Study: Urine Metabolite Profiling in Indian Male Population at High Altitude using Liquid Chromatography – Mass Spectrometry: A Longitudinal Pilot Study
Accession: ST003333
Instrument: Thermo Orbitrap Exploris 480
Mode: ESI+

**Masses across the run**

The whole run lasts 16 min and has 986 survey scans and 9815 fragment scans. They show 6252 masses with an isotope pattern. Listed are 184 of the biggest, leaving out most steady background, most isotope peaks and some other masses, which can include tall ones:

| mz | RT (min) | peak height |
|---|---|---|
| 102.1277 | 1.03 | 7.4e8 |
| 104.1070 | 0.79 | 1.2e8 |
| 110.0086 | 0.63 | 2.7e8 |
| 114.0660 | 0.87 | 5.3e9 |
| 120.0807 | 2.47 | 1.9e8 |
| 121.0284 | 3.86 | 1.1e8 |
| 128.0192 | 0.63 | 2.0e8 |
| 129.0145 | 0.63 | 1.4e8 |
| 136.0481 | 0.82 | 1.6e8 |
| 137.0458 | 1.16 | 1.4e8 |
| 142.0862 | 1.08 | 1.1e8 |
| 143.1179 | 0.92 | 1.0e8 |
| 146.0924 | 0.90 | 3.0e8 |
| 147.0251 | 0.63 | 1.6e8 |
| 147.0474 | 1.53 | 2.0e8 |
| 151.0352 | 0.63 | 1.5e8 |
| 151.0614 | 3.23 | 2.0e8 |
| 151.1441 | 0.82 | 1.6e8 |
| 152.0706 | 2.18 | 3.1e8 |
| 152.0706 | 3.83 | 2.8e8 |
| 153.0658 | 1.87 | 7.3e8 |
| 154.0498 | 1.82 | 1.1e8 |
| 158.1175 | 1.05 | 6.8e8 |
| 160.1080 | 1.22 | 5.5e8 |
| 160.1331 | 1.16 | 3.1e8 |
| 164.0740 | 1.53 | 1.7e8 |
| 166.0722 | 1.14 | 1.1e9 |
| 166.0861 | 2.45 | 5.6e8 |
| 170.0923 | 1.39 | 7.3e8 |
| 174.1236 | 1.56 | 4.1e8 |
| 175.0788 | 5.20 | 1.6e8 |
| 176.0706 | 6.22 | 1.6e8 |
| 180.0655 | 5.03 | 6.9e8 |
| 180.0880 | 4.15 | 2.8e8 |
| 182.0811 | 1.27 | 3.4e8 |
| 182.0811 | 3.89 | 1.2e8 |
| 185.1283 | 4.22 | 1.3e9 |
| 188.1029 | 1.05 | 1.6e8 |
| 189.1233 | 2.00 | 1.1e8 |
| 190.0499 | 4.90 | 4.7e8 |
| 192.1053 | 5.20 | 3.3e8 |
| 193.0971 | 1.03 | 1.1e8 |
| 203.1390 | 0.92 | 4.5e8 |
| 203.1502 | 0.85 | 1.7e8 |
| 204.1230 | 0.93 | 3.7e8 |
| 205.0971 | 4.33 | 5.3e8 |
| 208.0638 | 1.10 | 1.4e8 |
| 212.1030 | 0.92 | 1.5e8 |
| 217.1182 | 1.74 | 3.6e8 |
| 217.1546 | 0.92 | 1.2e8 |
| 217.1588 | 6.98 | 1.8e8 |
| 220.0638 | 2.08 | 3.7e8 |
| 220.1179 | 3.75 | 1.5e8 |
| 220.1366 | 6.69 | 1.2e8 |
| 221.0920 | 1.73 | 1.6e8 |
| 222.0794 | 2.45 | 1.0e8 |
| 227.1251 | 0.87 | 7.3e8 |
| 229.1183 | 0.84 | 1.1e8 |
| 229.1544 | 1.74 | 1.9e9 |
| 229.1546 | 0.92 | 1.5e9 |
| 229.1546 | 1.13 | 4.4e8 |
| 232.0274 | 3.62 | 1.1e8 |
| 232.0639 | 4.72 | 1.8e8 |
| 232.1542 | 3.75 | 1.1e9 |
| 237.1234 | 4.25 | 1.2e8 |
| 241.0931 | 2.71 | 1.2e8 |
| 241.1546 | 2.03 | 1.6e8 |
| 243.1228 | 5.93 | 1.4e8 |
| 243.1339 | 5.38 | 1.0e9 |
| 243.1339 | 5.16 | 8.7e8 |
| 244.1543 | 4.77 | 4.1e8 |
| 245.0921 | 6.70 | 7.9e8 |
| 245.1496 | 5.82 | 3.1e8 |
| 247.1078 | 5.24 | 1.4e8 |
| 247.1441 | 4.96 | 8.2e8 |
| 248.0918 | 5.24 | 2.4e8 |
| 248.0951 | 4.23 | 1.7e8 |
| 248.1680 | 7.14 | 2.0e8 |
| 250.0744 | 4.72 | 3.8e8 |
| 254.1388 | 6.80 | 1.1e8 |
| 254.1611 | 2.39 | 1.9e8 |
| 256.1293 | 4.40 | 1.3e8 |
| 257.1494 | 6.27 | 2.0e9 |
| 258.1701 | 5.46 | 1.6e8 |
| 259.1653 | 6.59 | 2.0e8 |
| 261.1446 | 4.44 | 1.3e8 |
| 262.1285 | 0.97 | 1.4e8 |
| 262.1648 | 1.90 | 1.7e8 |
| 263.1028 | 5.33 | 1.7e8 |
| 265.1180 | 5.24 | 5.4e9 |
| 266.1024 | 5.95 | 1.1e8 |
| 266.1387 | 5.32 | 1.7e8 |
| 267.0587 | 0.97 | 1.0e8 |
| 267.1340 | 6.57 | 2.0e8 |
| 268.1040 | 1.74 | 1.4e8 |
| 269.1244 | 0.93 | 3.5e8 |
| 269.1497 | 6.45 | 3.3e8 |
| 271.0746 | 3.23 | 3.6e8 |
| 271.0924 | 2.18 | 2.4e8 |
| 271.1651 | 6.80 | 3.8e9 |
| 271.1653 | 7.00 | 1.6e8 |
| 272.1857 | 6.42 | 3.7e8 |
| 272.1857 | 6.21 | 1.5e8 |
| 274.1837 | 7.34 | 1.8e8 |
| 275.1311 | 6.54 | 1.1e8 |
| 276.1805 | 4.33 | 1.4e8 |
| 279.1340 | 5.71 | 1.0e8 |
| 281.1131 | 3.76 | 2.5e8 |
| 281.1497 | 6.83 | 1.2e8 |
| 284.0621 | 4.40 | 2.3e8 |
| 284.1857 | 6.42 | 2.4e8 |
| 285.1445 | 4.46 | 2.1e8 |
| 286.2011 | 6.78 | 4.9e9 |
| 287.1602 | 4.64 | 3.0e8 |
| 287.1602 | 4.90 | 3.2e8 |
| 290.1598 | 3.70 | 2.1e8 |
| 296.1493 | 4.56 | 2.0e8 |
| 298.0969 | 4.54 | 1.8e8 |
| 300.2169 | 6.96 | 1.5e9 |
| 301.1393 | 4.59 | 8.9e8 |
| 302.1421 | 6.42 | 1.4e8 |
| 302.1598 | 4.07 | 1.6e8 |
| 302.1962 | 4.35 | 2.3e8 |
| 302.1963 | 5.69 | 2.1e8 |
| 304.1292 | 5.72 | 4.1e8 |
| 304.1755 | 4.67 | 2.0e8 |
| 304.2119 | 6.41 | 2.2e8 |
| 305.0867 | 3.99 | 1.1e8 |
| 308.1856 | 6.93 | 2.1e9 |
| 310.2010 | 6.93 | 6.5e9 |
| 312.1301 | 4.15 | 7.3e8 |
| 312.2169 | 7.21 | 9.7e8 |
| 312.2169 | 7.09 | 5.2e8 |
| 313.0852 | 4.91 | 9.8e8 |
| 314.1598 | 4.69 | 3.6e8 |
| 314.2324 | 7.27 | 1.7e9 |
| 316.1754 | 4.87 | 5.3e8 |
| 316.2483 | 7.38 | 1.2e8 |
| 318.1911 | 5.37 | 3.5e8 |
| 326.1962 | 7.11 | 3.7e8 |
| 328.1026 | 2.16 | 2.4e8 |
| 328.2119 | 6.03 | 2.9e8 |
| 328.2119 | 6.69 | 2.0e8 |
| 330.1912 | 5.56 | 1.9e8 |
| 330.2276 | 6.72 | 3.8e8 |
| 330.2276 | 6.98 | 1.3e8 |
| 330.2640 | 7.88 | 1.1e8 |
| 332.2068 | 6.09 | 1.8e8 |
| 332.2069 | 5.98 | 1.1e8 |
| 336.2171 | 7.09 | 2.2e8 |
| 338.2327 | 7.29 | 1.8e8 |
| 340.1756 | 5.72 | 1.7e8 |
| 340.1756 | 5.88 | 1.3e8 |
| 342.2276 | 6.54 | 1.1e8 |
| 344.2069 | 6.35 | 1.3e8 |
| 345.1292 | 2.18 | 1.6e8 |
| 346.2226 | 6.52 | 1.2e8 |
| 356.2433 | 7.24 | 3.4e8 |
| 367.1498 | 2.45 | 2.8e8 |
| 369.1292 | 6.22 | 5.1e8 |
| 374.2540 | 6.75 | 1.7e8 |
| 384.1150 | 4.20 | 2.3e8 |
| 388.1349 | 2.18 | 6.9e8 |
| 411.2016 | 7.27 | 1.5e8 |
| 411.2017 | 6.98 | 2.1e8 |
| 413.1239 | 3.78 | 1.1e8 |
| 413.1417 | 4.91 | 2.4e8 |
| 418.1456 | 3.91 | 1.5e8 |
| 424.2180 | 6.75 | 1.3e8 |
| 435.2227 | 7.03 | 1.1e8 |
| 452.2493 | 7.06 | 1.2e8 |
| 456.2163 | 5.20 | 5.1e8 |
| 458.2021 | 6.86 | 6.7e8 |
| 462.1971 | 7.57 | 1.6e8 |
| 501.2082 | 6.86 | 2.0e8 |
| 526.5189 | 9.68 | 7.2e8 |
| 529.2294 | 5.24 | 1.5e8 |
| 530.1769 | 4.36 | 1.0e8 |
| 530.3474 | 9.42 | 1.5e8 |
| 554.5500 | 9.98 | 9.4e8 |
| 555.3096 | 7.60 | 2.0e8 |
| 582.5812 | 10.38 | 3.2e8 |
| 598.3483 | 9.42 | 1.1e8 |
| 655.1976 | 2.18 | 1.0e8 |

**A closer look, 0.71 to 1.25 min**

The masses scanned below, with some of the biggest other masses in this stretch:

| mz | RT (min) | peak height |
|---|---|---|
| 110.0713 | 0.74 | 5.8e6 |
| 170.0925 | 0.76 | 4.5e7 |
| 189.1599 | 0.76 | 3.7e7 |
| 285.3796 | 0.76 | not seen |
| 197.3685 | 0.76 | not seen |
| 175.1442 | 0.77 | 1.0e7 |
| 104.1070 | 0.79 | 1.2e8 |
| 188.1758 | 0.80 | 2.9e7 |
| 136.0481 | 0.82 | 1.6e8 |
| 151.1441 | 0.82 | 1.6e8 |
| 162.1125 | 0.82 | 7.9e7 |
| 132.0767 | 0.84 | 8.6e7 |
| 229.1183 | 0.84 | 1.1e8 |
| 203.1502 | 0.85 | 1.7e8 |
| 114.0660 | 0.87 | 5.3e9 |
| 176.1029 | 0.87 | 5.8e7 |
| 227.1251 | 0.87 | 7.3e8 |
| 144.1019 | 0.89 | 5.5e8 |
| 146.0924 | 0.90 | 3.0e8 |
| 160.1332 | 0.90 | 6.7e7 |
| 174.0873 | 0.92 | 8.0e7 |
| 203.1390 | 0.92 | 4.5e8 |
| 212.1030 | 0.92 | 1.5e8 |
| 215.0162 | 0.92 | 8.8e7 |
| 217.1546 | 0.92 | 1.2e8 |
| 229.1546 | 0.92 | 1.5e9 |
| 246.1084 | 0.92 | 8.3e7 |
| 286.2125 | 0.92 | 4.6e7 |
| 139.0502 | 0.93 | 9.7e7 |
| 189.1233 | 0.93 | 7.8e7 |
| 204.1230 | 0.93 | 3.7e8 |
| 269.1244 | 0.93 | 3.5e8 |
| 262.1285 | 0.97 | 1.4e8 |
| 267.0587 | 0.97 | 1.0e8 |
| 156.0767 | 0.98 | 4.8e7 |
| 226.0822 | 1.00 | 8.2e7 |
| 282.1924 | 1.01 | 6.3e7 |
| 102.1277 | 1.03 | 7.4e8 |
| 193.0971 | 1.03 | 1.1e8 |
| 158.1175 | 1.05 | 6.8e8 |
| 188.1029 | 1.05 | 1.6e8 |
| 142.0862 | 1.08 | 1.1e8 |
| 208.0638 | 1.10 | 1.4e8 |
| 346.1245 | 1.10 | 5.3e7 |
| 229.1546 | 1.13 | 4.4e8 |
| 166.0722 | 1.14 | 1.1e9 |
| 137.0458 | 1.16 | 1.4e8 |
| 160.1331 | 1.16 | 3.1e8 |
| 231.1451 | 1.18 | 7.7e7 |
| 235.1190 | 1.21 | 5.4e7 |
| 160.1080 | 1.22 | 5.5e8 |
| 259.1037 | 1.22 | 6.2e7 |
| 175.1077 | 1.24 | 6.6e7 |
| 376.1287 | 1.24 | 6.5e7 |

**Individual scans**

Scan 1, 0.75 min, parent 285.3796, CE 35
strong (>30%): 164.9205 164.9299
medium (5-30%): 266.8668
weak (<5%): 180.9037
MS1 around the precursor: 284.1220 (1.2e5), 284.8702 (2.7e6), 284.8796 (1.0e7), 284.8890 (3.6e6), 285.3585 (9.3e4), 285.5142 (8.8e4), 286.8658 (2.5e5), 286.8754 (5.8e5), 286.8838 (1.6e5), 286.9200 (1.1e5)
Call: Likely inorganic or metal-containing ion. Estimated probability 0.80.

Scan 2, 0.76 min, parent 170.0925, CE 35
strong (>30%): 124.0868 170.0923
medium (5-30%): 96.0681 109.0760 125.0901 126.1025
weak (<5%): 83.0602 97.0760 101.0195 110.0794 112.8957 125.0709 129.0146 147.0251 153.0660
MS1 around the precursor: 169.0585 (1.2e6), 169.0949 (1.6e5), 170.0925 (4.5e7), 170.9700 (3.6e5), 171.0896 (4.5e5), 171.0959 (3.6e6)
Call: Putatively 1-Methyl-L-histidine (C7H11N3O2, [M+H]+): c1nc(CC(N)C(=O)O)cn1C The spectrum does not separate it from 3-methylhistidine (Cn1cncc1CC(N)C(=O)O). Compound class: Organic acids and derivatives > Carboxylic acids and derivatives.
Fragment ions:
170.0923: C7H12N3O2+ (precursor)
125.0709: C6H9N2O+ (loss of CH3NO)
124.0868: C6H10N3+ (loss of CH2O2)
109.0760: C6H9N2+ (loss of CH3NO2)
97.0760: C5H9N2+ (loss of C2H3NO2)
83.0602: C4H7N2+ (loss of C3H5NO2)

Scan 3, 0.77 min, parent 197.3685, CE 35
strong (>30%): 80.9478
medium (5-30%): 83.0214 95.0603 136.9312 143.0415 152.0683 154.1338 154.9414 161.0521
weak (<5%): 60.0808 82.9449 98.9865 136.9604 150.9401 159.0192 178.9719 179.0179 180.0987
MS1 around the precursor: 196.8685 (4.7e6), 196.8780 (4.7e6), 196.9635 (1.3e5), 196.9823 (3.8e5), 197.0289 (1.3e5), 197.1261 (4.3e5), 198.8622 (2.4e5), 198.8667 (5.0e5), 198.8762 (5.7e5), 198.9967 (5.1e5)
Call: Unknown.

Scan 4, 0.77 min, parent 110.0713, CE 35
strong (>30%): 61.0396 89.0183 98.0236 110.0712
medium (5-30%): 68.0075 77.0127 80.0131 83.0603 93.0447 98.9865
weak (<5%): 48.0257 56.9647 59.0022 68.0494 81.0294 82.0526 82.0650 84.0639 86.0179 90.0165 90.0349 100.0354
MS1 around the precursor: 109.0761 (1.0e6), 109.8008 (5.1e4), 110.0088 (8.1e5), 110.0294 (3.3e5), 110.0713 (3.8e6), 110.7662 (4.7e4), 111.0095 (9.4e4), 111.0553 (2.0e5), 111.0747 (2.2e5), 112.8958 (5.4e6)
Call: Composition C5H8N3+; not identified further. May be an in-source fragment. Some main peaks are unassigned, so the spectrum may be mixed.

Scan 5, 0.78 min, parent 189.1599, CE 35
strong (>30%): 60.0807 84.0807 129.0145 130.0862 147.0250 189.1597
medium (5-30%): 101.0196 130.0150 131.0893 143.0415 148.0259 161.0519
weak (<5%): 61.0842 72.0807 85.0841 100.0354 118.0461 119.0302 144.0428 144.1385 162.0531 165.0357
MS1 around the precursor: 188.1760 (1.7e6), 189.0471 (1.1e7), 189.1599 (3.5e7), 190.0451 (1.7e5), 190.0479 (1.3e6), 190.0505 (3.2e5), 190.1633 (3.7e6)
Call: Composition C9H21N2O2+; not identified further. Estimated probability 1.00. Likely class: Carboxylic acids and derivatives.
Fragment ions:
189.1597: C9H21N2O2+ (precursor)
144.1385: C8H18NO+ (loss of CH3NO)
130.0862: C6H12NO2+ (loss of C3H9N)
84.0807: C5H10N+ (loss of C4H11NO2)
60.0807: C3H10N+ (loss of C6H11NO2)

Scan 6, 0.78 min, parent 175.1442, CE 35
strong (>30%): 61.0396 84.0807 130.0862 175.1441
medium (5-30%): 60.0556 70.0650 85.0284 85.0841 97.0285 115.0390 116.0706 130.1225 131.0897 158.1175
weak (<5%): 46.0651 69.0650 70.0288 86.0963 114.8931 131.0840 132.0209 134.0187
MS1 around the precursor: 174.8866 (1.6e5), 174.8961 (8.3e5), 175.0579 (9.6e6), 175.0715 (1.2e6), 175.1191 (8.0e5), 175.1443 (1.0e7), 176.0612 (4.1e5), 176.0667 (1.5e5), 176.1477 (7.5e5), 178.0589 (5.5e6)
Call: Ion C8H19N2O2+, likely [M+H]+ of C8H18N2O2; structure open. Estimated probability 0.78. Likely class: Carboxylic acids and derivatives. The spectrum may be mixed.
Fragment ions:
175.1441: C8H19N2O2+ (precursor)
158.1175: C8H16NO2+ (loss of NH3)
130.1225: C7H16NO+ (loss of CH3NO)
130.0862: C6H12NO2+ (loss of C2H7N)
116.0706: C5H10NO2+ (loss of C3H9N)
85.0284: C4H5O2+
84.0807: C5H10N+ (loss of C3H9NO2)
70.0650: C4H8N+ (loss of C4H11NO2)
46.0651: C2H8N+ (loss of C6H11NO2)

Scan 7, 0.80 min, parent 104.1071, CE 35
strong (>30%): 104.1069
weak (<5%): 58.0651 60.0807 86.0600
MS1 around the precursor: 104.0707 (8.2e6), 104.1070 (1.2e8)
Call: [M]+ of C5H14NO: Choline, C[N+](C)(C)CCO. Estimated probability 0.90. Likely class: Organonitrogen compounds.
Candidates for C5H14NO [M]+, with the chance of each:
Choline, C[N+](C)(C)CCO, p=90%
none of these, p=10%
Fragment ions:
104.1069: C5H14NO+ (precursor)
60.0807: C3H10N+ protonated trimethylamine
58.0651: C3H8N+ dimethyliminium

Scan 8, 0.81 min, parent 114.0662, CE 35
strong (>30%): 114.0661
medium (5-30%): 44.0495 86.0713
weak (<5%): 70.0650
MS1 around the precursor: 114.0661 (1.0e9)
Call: Composition C4H8N3O+; not identified further. May be an in-source fragment. Estimated probability 1.00.
Fragment ions:
114.0661: C4H8N3O+ (precursor)
86.0713: C3H8N3+ (loss of CO)
44.0495: C2H6N+ (loss of C2H2N2O)

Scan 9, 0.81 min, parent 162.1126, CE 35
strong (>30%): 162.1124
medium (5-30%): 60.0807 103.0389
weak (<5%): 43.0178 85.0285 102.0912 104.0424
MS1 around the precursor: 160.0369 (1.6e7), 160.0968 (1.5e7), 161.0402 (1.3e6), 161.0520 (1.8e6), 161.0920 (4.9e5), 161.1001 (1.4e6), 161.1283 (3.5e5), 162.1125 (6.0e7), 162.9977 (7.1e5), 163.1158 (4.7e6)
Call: Composition C7H16NO3+; not identified further. Estimated probability 1.00.
Fragment ions:
162.1124: C7H16NO3+ (precursor)
103.0389: C4H7O3+ (loss of C3H9N)
102.0912: C5H12NO+ (loss of C2H4O2)
85.0285: C4H5O2+
60.0807: C3H10N+ (loss of C4H6O3)
43.0178: C2H3O+ (loss of C5H13NO2)

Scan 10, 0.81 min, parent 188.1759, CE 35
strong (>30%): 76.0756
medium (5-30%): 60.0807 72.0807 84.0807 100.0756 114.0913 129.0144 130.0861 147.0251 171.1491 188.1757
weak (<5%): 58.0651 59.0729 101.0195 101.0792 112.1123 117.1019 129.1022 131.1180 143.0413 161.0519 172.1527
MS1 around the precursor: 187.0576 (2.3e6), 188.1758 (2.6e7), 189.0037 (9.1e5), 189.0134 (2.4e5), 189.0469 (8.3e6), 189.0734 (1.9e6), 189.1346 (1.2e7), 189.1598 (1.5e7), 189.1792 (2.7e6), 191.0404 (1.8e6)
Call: Composition C9H22N3O+; not identified further. Estimated probability 1.00.
Candidates for C9H21N3O [M+H]+, with the chance of each:
N1-Acetylspermidine, CC(=O)NCCCNCCCCN, p=27%
N8-Acetylspermidine, CC(=O)NCCCCNCCCN, p=4%
none of these, p=69%
Fragment ions:
188.1757: C9H22N3O+ (precursor)
171.1491: C9H19N2O+ (loss of NH3)
114.0913: C6H12NO+ (loss of C3H10N2)
100.0756: C5H10NO+ (loss of C4H12N2)
84.0807: C5H10N+ (loss of C4H12N2O)
76.0756: C3H10NO+ (loss of C6H12N2)
72.0807: C4H10N+ (loss of C5H12N2O)
60.0807: C3H10N+ (loss of C6H12N2O)

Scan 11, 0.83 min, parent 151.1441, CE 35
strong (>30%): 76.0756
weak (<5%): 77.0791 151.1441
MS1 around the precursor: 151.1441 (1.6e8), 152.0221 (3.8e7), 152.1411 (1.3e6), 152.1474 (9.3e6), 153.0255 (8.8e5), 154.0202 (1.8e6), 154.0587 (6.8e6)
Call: Composition C6H19N2O2+; not identified further. Estimated probability 1.00.
Fragment ions:
151.1441: C6H19N2O2+ (precursor)
76.0756: C3H10NO+ (loss of C3H9NO)

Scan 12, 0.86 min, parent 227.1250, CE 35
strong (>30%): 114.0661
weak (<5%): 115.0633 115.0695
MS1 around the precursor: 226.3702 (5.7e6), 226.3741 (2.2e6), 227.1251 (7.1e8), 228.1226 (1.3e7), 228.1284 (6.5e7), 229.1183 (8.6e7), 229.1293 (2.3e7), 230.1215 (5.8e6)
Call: Composition C8H15N6O2+; not identified further. Estimated probability 0.98.
Fragment ions:
114.0661: C4H8N3O+ (loss of C4H7N3O)

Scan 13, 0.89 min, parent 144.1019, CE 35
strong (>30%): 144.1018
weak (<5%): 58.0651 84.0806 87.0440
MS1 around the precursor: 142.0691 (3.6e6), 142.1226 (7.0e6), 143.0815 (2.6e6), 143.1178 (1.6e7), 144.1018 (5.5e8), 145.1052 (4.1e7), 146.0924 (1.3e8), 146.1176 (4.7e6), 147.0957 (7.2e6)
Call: Composition C7H14NO2+; not identified further. Estimated probability 0.99.
Fragment ions:
144.1018: C7H14NO2+ (precursor)
87.0440: C4H7O2+ (loss of C3H7N)
84.0806: C5H10N+ (loss of C2H4O2)
58.0651: C3H8N+ (loss of C4H6O2)

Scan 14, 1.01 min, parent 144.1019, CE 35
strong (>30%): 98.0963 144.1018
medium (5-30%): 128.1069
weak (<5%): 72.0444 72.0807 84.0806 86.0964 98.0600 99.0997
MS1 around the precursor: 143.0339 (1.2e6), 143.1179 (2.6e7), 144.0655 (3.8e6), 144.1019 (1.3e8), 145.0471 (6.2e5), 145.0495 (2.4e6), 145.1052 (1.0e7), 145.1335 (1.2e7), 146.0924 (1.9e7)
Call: Composition C7H14NO2+; not identified further. Estimated probability 1.00.
Fragment ions:
144.1018: C7H14NO2+ (precursor)
98.0963: C6H12N+ (loss of CH2O2)
86.0964: C5H12N+ (loss of C2H2O2)

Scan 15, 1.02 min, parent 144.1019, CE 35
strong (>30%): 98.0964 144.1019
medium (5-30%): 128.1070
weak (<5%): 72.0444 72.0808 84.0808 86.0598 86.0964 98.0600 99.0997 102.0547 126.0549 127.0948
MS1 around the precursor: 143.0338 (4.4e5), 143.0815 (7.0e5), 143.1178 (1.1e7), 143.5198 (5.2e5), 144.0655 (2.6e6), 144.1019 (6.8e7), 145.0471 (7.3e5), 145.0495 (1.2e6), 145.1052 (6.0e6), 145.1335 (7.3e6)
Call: Composition C7H14NO2+; not identified further. Estimated probability 1.00.
Fragment ions:
144.1019: C7H14NO2+ (precursor)
98.0964: C6H12N+ (loss of CH2O2)
86.0964: C5H12N+ (loss of C2H2O2)
72.0808: C4H10N+ (loss of C3H4O2)

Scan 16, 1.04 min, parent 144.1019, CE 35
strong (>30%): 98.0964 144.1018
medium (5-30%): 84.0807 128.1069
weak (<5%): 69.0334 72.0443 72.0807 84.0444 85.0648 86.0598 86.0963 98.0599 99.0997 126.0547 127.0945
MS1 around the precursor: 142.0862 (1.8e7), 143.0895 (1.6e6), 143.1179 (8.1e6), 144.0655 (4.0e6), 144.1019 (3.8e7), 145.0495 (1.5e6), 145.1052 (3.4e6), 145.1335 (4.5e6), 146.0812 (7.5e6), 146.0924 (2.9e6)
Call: Composition C7H14NO2+; not identified further. Estimated probability 1.00.
Fragment ions:
144.1018: C7H14NO2+ (precursor)
98.0964: C6H12N+ (loss of CH2O2)
98.0599: C5H8NO+ (loss of C2H6O)
86.0963: C5H12N+ (loss of C2H2O2)
84.0807: C5H10N+ (loss of C2H4O2)
72.0807: C4H10N+ (loss of C3H4O2)

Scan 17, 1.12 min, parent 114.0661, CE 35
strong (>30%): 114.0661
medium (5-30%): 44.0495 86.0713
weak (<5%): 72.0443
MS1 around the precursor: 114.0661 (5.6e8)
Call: Ion C4H8N3O+, likely [M+H]+ of C4H7N3O; structure open. Estimated probability 0.80.
Candidates for C4H7N3O [M+H]+, with the chance of each:
Creatinine, CN1CC(=O)NC1=N, p=36%
none of these, p=64%
Fragment ions:
114.0661: C4H8N3O+ (precursor)
86.0713: C3H8N3+ (loss of CO)
72.0443: C3H6NO+ (loss of CH2N2)
44.0495: C2H6N+ (loss of C2H2N2O)

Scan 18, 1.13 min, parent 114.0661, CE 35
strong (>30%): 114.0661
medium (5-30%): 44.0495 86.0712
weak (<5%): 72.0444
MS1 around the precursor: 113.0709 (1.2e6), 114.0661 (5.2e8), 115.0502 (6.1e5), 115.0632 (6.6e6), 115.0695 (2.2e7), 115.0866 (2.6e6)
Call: Ion C4H8N3O+, likely [M+H]+ of C4H7N3O; structure open. Estimated probability 0.81.
Candidates for C4H7N3O [M+H]+, with the chance of each:
Creatinine, CN1CC(=O)NC1=N, p=36%
none of these, p=64%
Fragment ions:
114.0661: C4H8N3O+ (precursor)
86.0712: C3H8N3+ (loss of CO)
72.0444: C3H6NO+ (loss of CH2N2)
44.0495: C2H6N+ (loss of C2H2N2O)

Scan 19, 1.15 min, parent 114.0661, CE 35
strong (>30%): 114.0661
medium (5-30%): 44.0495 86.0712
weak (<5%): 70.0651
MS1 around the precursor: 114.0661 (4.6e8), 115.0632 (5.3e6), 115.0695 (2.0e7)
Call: Ion C4H8N3O+, likely [M+H]+ of C4H7N3O; structure open. Estimated probability 0.79.
Candidates for C4H7N3O [M+H]+, with the chance of each:
Creatinine, CN1CC(=O)NC1=N, p=36%
none of these, p=64%
Fragment ions:
114.0661: C4H8N3O+ (precursor)
86.0712: C3H8N3+ (loss of CO)
44.0495: C2H6N+ (loss of C2H2N2O)

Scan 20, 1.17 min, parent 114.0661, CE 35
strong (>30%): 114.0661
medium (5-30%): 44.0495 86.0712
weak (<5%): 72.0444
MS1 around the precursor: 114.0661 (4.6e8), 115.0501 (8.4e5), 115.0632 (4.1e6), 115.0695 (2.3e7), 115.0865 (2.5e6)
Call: Ion C4H8N3O+, likely [M+H]+ of C4H7N3O; structure open. Estimated probability 0.78.
Candidates for C4H7N3O [M+H]+, with the chance of each:
Creatinine, CN1CC(=O)NC1=N, p=36%
none of these, p=64%
Fragment ions:
114.0661: C4H8N3O+ (precursor)
86.0712: C3H8N3+ (loss of CO)
72.0444: C3H6NO+ (loss of CH2N2)
44.0495: C2H6N+ (loss of C2H2N2O)

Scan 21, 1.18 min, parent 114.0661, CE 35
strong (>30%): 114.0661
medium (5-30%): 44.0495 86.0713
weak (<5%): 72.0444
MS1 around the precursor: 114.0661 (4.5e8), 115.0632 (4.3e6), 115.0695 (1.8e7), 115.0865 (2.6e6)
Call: Ion C4H8N3O+, likely [M+H]+ of C4H7N3O; structure open. Estimated probability 0.79.
Candidates for C4H7N3O [M+H]+, with the chance of each:
Creatinine, CN1CC(=O)NC1=N, p=36%
none of these, p=64%
Fragment ions:
114.0661: C4H8N3O+ (precursor)
86.0713: C3H8N3+ (loss of CO)
72.0444: C3H6NO+ (loss of CH2N2)
44.0495: C2H6N+ (loss of C2H2N2O)

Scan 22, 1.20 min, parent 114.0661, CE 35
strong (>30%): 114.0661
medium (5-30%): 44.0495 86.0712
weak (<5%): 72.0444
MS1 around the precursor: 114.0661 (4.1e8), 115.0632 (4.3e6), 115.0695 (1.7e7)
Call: Ion C4H8N3O+, likely [M+H]+ of C4H7N3O; structure open. Estimated probability 0.79.
Candidates for C4H7N3O [M+H]+, with the chance of each:
Creatinine, CN1CC(=O)NC1=N, p=36%
none of these, p=64%
Fragment ions:
114.0661: C4H8N3O+ (precursor)
86.0712: C3H8N3+ (loss of CO)
72.0444: C3H6NO+ (loss of CH2N2)
44.0495: C2H6N+ (loss of C2H2N2O)

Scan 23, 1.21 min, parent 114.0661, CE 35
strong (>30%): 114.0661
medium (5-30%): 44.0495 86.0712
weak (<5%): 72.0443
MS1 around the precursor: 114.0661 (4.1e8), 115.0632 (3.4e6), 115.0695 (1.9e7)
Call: Ion C4H8N3O+, likely [M+H]+ of C4H7N3O; structure open. Estimated probability 0.78.
Candidates for C4H7N3O [M+H]+, with the chance of each:
Creatinine, CN1CC(=O)NC1=N, p=36%
none of these, p=64%
Fragment ions:
114.0661: C4H8N3O+ (precursor)
86.0712: C3H8N3+ (loss of CO)
72.0443: C3H6NO+ (loss of CH2N2)
44.0495: C2H6N+ (loss of C2H2N2O)

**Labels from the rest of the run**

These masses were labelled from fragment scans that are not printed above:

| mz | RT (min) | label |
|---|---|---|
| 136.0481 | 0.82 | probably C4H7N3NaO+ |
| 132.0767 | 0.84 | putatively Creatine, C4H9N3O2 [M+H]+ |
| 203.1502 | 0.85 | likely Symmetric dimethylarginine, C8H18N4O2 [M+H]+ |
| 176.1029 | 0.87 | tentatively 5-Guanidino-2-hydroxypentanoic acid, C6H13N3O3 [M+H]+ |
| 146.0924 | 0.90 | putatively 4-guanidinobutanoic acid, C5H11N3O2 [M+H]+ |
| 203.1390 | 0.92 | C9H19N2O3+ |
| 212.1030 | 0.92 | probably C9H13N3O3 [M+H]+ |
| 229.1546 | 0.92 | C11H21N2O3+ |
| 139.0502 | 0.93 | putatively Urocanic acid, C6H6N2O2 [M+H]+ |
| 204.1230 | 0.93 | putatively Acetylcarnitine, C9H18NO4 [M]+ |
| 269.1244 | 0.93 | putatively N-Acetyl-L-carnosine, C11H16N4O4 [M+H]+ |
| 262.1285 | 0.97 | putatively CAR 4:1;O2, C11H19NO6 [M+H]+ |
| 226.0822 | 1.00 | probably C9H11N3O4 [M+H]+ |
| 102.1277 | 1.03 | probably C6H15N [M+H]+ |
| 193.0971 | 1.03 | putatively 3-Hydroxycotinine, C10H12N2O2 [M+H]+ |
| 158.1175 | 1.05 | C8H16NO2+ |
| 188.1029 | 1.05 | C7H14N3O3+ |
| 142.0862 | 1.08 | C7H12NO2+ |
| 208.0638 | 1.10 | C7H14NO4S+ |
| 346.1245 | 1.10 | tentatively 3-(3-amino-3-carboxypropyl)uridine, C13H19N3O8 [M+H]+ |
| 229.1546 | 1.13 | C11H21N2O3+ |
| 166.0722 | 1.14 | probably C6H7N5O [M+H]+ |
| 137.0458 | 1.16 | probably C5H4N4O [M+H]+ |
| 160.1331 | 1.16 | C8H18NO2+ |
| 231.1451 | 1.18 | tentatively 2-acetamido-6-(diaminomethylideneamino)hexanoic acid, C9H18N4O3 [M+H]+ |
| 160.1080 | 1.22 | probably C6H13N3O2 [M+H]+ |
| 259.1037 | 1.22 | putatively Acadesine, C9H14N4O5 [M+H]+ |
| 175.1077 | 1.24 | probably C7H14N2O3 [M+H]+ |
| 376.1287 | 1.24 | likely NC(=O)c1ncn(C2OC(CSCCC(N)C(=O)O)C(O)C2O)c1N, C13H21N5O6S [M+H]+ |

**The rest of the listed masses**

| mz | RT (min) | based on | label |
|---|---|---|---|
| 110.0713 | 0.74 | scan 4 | probably C5H8N3+ (the spectrum may be mixed) |
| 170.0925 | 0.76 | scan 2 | putatively 1-Methyl-L-histidine or an isomer, C7H11N3O2 [M+H]+ |
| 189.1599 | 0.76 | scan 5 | C9H21N2O2+ |
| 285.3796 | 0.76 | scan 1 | probably an inorganic or metal-containing ion (not in the survey scan, so doubtful) |
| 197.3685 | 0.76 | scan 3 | not assigned |
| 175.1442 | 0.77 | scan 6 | probably C8H18N2O2 [M+H]+ (the spectrum may be mixed) |
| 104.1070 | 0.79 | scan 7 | Choline, C5H14NO [M]+ |
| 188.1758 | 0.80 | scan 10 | C9H22N3O+ |
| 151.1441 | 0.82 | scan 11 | C6H19N2O2+ |
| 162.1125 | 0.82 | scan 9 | C7H16NO3+ |
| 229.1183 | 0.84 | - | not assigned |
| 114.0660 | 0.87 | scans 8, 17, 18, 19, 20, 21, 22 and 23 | probably C4H7N3O [M+H]+ |
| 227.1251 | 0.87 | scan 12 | C8H15N6O2+ |
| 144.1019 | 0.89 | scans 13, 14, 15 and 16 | C7H14NO2+ |
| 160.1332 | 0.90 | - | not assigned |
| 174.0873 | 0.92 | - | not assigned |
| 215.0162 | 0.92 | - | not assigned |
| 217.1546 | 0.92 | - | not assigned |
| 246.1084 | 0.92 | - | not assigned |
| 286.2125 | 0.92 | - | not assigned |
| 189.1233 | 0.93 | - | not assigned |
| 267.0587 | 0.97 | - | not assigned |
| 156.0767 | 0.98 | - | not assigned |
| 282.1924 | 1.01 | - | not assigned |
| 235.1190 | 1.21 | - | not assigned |